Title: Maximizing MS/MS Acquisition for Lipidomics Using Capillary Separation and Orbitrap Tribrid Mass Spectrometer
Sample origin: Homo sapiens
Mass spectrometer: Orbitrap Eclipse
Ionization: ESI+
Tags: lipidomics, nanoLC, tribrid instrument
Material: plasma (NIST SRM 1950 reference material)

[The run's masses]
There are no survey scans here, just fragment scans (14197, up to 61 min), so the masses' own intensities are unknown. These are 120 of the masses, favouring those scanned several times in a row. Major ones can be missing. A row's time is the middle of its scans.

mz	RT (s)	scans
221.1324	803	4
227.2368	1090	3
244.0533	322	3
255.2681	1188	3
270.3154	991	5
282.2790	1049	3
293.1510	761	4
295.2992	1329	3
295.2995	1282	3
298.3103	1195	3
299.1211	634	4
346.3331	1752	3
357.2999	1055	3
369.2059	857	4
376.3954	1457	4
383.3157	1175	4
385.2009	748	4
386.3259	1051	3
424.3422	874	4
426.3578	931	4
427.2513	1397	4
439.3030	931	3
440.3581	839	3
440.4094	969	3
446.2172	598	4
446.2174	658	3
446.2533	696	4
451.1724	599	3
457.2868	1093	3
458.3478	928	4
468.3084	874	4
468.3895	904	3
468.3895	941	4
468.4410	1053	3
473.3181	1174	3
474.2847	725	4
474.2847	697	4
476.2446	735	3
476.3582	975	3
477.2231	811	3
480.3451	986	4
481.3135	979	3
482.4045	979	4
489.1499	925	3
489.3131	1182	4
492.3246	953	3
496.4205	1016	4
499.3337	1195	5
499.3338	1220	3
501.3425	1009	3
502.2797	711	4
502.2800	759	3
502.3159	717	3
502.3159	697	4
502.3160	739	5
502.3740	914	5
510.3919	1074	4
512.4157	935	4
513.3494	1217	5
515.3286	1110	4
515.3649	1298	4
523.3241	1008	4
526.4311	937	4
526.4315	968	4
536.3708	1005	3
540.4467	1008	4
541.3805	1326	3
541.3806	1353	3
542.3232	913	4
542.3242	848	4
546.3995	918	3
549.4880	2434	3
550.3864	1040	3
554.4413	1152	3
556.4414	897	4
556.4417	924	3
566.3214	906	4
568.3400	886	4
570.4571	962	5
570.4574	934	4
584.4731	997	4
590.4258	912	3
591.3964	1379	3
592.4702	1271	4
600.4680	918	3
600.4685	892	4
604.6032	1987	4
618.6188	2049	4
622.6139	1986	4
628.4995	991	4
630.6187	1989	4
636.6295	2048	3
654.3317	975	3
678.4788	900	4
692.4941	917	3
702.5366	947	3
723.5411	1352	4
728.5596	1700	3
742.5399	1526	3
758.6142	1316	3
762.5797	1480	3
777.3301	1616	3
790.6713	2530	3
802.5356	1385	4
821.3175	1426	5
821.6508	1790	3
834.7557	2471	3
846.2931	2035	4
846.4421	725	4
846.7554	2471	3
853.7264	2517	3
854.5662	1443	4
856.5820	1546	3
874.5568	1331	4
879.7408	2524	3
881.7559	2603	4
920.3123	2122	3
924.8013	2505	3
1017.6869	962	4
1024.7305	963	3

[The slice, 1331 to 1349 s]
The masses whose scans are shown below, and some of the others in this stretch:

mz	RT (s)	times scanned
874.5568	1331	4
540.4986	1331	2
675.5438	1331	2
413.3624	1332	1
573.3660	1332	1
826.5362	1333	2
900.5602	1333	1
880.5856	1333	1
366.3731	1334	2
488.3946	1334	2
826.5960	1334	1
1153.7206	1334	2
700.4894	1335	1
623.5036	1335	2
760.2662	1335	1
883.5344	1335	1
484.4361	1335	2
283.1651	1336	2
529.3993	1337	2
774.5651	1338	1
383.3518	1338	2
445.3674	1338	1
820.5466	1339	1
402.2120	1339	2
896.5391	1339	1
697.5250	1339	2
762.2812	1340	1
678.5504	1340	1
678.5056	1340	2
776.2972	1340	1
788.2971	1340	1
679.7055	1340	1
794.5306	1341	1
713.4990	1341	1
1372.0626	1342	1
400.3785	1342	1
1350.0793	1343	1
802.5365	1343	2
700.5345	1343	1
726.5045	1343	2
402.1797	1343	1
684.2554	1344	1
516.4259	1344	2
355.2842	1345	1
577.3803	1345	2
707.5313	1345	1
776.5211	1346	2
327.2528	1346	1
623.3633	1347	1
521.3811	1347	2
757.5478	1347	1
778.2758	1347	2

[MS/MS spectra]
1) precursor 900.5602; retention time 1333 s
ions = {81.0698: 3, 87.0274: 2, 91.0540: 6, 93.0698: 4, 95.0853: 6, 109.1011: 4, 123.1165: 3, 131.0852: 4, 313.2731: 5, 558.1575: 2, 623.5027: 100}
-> Level 3: PI 38:6 | C47H79O13P | [M+NH4]+.
Peaks:
91.0540 C7H7+
95.0853 C7H11+
313.2731 C19H37O3+
623.5027 C41H67O4+

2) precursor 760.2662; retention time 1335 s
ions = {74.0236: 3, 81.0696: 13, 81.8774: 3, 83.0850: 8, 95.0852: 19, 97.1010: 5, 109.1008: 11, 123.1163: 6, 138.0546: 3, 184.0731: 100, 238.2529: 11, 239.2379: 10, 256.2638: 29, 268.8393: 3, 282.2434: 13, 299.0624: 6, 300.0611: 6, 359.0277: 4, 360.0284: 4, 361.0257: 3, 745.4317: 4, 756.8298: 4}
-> Low-mass fragments fit 123.1163 C9H15+, 109.1008 C8H13+, 95.0852 C7H11+, 83.0850 C6H11+, 81.0696 C6H9+.

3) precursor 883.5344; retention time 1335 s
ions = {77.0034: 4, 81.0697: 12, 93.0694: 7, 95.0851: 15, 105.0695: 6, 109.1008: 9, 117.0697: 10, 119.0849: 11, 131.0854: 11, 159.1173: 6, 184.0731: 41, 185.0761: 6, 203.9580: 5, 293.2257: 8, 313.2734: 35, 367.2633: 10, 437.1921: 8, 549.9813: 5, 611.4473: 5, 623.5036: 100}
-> Comes out with scan 1, and together they fit one molecule, C47H79O13P, as [M+NH4]+ there and [M+H]+ here. From this scan alone: Low-mass fragments fit 131.0854 C10H11+, 119.0849 C9H11+, 117.0697 C9H9+, 109.1008 C8H13+, 105.0695 C8H9+, 95.0851 C7H11+, 93.0694 C7H9+, 81.0697 C6H9+.

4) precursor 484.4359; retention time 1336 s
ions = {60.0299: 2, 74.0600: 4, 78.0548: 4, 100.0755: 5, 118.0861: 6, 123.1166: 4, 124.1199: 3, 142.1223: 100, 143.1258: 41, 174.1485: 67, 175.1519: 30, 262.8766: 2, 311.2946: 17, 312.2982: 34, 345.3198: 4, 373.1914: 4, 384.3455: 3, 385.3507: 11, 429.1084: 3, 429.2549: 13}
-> Low-mass fragments fit 174.1485 C9H20NO2+, 142.1223 C8H16NO+, 118.0861 C5H12NO2+, 100.0755 C5H10NO+.

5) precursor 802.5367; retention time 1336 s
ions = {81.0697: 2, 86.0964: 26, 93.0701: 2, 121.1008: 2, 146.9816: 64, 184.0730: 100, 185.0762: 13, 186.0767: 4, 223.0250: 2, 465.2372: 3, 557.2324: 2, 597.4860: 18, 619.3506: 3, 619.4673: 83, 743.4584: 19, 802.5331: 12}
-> Ion formula probably C44H78NNaO8P+.
Peaks:
86.0964 C5H12N+
146.9816 C2H5NaO4P+
597.4860 C39H65O4+
743.4584 C41H69NaO8P+
802.5331 precursor

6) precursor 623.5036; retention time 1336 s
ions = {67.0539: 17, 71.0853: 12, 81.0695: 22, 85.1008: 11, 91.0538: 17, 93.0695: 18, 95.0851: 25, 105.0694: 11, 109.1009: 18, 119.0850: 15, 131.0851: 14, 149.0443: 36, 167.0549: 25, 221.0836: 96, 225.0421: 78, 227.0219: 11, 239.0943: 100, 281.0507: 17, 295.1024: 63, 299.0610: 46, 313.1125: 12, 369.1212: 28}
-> Low-mass fragments fit 149.0443 C5H9O5+, 131.0851 C10H11+, 119.0850 C9H11+, 109.1009 C8H13+, 105.0694 C8H9+, 95.0851 C7H11+, 93.0695 C7H9+, 91.0538 C7H7+, 85.1008 C6H13+, 81.0695 C6H9+, 71.0853 C5H11+, 67.0539 C5H7+. Commonly read as 91.0538 (benzyl or tropylium), though other structures fit.

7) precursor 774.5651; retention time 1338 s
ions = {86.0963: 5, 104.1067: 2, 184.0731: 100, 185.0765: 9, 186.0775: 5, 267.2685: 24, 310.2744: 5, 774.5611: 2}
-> Ion C42H81NO9P+, likely [M+H]+ of C42H80NO9P; structure open. Likely class: Glycerophospholipids.
Peaks:
86.0963 C5H12N+
184.0731 C5H15NO4P+
310.2744 C19H36NO2+
774.5611 precursor

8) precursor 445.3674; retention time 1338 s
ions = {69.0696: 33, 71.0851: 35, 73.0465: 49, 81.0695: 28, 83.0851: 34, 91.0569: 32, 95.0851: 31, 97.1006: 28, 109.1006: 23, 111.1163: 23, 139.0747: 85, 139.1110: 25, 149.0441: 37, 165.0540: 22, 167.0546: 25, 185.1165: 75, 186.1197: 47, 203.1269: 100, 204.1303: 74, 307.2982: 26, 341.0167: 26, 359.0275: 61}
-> Low-mass fragments fit 149.0441 C5H9O5+, 139.1110 C9H15O+, 111.1163 C8H15+, 109.1006 C8H13+, 97.1006 C7H13+, 95.0851 C7H11+, 83.0851 C6H11+, 81.0695 C6H9+, 71.0851 C5H11+, 69.0696 C5H9+.

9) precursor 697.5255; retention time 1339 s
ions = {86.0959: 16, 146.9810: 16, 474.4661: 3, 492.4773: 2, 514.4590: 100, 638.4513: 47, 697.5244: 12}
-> [M+Na]+ of SM 32:1;O2, C37H75N2O6P.
Peaks:
86.0959 C5H12N+
146.9810 C2H5NaO4P+
638.4513 C34H66NNaO6P+
697.5244 precursor

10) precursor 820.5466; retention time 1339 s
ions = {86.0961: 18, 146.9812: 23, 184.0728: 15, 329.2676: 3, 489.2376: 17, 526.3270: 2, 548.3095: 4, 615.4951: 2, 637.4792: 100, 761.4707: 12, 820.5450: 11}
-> Ion C44H80NNaO9P+, likely [M+Na]+ of C44H80NO9P; structure open.
Peaks:
86.0961 C5H12N+
146.9812 C2H5NaO4P+
489.2376 C25H39NaO6P+
761.4707 C41H71NaO9P+
820.5450 precursor

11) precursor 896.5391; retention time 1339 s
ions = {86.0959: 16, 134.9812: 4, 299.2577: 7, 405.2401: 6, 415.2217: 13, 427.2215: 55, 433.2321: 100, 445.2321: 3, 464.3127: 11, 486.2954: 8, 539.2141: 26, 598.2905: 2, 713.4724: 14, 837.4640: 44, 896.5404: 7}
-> Precursor loses C3H9N to 837.4640. Low-mass fragments fit 86.0959 C5H12N+. Commonly read as 86.0959 (leucine or isoleucine immonium), though other structures fit.

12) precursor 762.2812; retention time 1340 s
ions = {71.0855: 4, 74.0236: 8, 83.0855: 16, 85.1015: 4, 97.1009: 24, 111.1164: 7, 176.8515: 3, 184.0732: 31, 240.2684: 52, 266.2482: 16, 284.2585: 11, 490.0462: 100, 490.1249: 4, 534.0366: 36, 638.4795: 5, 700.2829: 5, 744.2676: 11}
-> Precursor loses H2O to 744.2676. Low-mass fragments fit 111.1164 C8H15+, 97.1009 C7H13+, 83.0855 C6H11+, 74.0236 C2H4NO2+.

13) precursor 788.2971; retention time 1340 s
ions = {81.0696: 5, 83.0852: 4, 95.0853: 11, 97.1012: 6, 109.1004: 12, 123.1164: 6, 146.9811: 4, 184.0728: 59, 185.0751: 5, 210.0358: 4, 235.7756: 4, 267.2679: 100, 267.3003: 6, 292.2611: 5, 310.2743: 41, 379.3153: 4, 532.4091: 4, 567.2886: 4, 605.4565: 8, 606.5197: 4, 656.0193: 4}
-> Low-mass fragments fit 123.1164 C9H15+, 109.1004 C8H13+, 97.1012 C7H13+, 95.0853 C7H11+.

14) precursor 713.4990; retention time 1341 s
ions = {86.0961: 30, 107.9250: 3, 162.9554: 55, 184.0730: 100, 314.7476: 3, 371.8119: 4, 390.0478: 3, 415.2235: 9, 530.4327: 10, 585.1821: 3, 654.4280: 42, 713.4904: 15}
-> Elutes with scan 9, and together they fit one molecule, C37H75N2O6P, as [M+Na]+ there and [M+K]+ here. A weak lead: SM 32:1;O2, C37H75N2O6P, [M+K]+. A better scan would help confirm this.
Peaks:
86.0961 C5H12N+
162.9554 C2H5KO4P+
713.4904 precursor

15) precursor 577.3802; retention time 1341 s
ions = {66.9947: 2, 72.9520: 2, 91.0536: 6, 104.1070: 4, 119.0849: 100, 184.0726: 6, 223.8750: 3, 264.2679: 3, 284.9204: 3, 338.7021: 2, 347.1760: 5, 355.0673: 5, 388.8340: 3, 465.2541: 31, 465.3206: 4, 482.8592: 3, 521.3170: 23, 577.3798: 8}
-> Precursor loses C4H8 to 521.3170. Low-mass fragments fit 119.0849 C9H11+, 91.0536 C7H7+.

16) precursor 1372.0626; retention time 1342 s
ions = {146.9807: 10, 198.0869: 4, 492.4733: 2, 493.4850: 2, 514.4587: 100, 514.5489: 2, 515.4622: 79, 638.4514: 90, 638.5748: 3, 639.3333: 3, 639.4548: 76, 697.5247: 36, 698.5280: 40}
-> Appears at about the same time as scan 9, and together they fit one molecule, C37H75N2O6P, as [M+Na]+ there and [2M+Na]+ here. That would make the ion C74H150N4NaO12P2+.

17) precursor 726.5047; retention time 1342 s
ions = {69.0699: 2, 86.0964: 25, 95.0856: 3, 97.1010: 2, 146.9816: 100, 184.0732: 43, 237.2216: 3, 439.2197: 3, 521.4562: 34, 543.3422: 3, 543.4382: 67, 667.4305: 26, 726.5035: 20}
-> Ion C38H74NNaO8P+, likely [M+Na]+ of C38H74NO8P; structure open. Likely class: Glycerophospholipids.
Peaks:
86.0964 C5H12N+
146.9816 C2H5NaO4P+
521.4562 C33H61O4+
667.4305 C35H65NaO8P+
726.5035 precursor

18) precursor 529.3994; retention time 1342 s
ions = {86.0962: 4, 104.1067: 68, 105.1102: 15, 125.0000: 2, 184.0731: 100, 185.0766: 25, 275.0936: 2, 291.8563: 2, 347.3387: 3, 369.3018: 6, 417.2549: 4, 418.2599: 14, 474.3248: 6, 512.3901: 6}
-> Low-mass fragments fit 104.1067 C5H14NO+. Commonly read as 104.1067 (choline), though other structures fit. Formula candidates: C32H53N2O4+ 0.14.

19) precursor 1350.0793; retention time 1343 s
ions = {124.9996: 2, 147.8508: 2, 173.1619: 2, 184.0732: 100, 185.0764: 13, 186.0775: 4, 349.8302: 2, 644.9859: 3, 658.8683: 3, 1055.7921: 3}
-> [2M+H]+ of SM 32:1;O2, C37H75N2O6P. Another ion of the same compound would help confirm this.
Peaks:
184.0732 C5H15NO4P+

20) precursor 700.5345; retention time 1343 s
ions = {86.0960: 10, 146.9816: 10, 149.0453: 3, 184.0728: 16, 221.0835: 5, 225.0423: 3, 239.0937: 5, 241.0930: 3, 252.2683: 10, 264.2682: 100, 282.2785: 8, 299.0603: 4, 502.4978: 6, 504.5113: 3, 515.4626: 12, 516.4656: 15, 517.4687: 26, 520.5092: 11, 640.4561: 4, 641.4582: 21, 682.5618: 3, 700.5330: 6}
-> Precursor loses C3H9N to 641.4582. Low-mass fragments fit 86.0960 C5H12N+. Formula candidates: C39H74NO9+ 0.32.

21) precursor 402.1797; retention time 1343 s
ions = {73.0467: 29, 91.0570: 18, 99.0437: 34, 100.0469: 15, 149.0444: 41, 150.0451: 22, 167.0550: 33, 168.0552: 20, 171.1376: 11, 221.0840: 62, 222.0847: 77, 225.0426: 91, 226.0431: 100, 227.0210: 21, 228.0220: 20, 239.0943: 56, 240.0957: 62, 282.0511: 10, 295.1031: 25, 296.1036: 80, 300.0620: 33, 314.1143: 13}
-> Low-mass fragments fit 171.1376 C10H19O2+, 168.0552 C10H6N3+, 149.0444 C5H9O5+, 99.0437 C5H7O2+.

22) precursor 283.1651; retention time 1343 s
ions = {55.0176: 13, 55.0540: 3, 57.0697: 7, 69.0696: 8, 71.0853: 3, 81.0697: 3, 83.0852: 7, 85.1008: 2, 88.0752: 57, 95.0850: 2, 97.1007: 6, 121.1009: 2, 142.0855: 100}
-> Ion formula probably C14H23N2O4+.
Peaks:
55.0176 C3H3O+
57.0697 C4H9+
69.0696 C5H9+
83.0852 C6H11+
88.0752 C4H10NO+
97.1007 C7H13+
142.0855 C7H12NO2+

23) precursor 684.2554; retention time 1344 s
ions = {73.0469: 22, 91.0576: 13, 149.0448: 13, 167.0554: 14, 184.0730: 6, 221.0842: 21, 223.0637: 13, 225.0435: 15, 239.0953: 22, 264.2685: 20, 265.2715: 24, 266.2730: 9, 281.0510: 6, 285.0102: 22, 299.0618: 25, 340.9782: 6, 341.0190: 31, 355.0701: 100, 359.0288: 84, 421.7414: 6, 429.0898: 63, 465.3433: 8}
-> Likely siloxane background ion.

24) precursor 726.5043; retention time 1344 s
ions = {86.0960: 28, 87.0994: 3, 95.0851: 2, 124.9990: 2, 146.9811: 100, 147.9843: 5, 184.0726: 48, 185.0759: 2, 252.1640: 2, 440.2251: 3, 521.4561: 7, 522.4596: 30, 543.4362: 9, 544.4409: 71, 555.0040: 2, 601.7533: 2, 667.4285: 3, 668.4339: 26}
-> Likely the lipid PC 30:1 (C38H74NO8P, [M+Na]+).
Peaks:
86.0960 C5H12N+
146.9811 C2H5NaO4P+
521.4561 C33H61O4+
543.4362 C33H60NaO4+

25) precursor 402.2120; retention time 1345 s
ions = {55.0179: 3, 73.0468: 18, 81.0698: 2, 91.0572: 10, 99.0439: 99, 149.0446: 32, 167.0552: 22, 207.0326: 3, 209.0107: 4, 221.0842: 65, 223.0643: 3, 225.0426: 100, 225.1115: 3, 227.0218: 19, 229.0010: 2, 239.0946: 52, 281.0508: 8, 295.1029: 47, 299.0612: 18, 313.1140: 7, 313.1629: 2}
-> Likely siloxane background ion.

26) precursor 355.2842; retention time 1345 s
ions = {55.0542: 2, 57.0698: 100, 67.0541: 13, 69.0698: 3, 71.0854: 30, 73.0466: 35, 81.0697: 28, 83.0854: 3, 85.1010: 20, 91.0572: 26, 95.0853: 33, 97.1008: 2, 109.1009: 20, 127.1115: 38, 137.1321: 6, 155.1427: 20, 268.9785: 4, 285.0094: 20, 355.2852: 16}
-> Ion formula probably C21H39O4+.
Peaks:
57.0698 C4H9+
67.0541 C5H7+
71.0854 C5H11+
81.0697 C6H9+
85.1010 C6H13+
95.0853 C7H11+
109.1009 C8H13+
127.1115 C8H15O+
137.1321 C10H17+
155.1427 C10H19O+
355.2852 precursor

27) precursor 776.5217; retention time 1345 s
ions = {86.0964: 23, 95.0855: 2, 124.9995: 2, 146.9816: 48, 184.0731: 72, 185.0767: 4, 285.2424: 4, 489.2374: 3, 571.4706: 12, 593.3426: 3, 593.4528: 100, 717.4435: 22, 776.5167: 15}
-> A weak lead: PC 34:4, C42H76NO8P, [M+Na]+.
Peaks:
86.0964 C5H12N+
146.9816 C2H5NaO4P+
571.4706 C37H63O4+
717.4435 C39H67NaO8P+
776.5167 precursor

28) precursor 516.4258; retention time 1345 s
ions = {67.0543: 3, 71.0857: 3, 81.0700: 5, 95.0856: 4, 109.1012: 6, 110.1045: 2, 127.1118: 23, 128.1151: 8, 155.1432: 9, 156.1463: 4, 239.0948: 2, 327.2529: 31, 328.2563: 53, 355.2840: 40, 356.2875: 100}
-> The ion is C29H58NO6+. Much of the strong signal is not assigned to this ion.

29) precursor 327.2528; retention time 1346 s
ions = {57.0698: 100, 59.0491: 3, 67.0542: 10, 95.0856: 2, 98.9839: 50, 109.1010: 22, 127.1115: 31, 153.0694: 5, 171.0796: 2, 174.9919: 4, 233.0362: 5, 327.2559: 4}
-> Ion formula probably C19H35O4+. Possibly formed in the source.
Peaks:
57.0698 C4H9+
67.0542 C5H7+
109.1010 C8H13+
127.1115 C8H15O+
327.2559 precursor

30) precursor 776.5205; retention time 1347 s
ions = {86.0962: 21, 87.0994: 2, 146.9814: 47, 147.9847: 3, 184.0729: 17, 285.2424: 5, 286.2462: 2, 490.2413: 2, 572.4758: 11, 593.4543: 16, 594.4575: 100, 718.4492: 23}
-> Ion formula probably C42H76NNaO8P+.

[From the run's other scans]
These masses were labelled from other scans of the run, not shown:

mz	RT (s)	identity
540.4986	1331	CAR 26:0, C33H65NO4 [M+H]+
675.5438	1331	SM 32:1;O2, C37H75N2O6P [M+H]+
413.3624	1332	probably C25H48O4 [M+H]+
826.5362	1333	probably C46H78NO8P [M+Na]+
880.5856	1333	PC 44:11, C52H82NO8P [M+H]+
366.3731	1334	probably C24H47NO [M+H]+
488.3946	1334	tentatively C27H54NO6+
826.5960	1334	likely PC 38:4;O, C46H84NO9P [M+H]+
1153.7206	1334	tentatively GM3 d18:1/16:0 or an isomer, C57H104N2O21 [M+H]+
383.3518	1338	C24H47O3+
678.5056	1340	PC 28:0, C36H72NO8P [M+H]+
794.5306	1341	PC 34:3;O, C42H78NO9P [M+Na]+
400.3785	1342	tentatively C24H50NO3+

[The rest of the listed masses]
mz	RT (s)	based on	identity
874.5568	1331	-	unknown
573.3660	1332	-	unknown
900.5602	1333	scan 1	PI 38:6, C47H79O13P [M+NH4]+
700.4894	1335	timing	probably [M+Na]+ of the molecule that gives 678.5056 (PC 28:0)
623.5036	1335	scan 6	unknown
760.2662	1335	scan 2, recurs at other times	unknown (perhaps background, or a peak's tail)
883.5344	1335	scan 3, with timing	probably [M+H]+ of the molecule that gives 900.5602 (PI 38:6)
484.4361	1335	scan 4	unknown
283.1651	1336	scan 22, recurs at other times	tentatively C14H23N2O4+ (perhaps background, or a peak's tail)
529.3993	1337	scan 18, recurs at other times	unknown (perhaps background, or a peak's tail)
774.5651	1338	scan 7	probably C42H80NO9P [M+H]+
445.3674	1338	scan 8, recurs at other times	unknown (perhaps background, or a peak's tail)
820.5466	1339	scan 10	probably C44H80NO9P [M+Na]+
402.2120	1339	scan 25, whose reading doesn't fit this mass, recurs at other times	unknown (perhaps background, or a peak's tail)
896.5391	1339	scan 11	unknown
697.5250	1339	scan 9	SM 32:1;O2, C37H75N2O6P [M+Na]+
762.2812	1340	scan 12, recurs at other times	unknown (perhaps background, or a peak's tail)
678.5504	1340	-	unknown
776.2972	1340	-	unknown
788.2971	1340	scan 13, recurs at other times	unknown (perhaps background, or a peak's tail)
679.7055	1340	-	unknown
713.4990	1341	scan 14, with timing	probably [M+K]+ of the molecule that gives 697.5250 (SM 32:1;O2)
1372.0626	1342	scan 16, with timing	probably [2M+Na]+ of the molecule that gives 697.5250 (SM 32:1;O2)
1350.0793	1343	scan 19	likely SM 32:1;O2, C37H75N2O6P [2M+H]+
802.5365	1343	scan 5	tentatively C44H78NNaO8P+
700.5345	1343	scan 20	unknown
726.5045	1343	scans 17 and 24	likely PC 30:1, C38H74NO8P [M+Na]+
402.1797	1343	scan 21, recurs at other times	unknown (perhaps background, or a peak's tail)
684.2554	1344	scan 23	probably a siloxane background ion
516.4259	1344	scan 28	probably C29H58NO6+ (the spectrum may be mixed)
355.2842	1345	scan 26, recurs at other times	tentatively C21H39O4+ (perhaps background, or a peak's tail)
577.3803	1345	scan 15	unknown
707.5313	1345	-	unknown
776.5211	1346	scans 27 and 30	tentatively PC 34:4, C42H76NO8P [M+Na]+
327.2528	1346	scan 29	tentatively C19H35O4+
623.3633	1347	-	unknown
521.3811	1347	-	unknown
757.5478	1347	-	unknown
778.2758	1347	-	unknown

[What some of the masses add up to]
- At 1333 s, 2 masses probably come from one molecule, PI 38:6 (C47H79O13P): 900.5602 [M+NH4]+ and 883.5344 [M+H]+.
- At 1339 s, 3 masses probably come from one molecule, SM 32:1;O2 (C37H75N2O6P): 697.5250 [M+Na]+, 713.4990 [M+K]+ and 1372.0626 [2M+Na]+.
- At 1340 s, 2 masses probably come from one molecule, PC 28:0 (C36H72NO8P): 678.5056 [M+H]+ and 700.4894 [M+Na]+.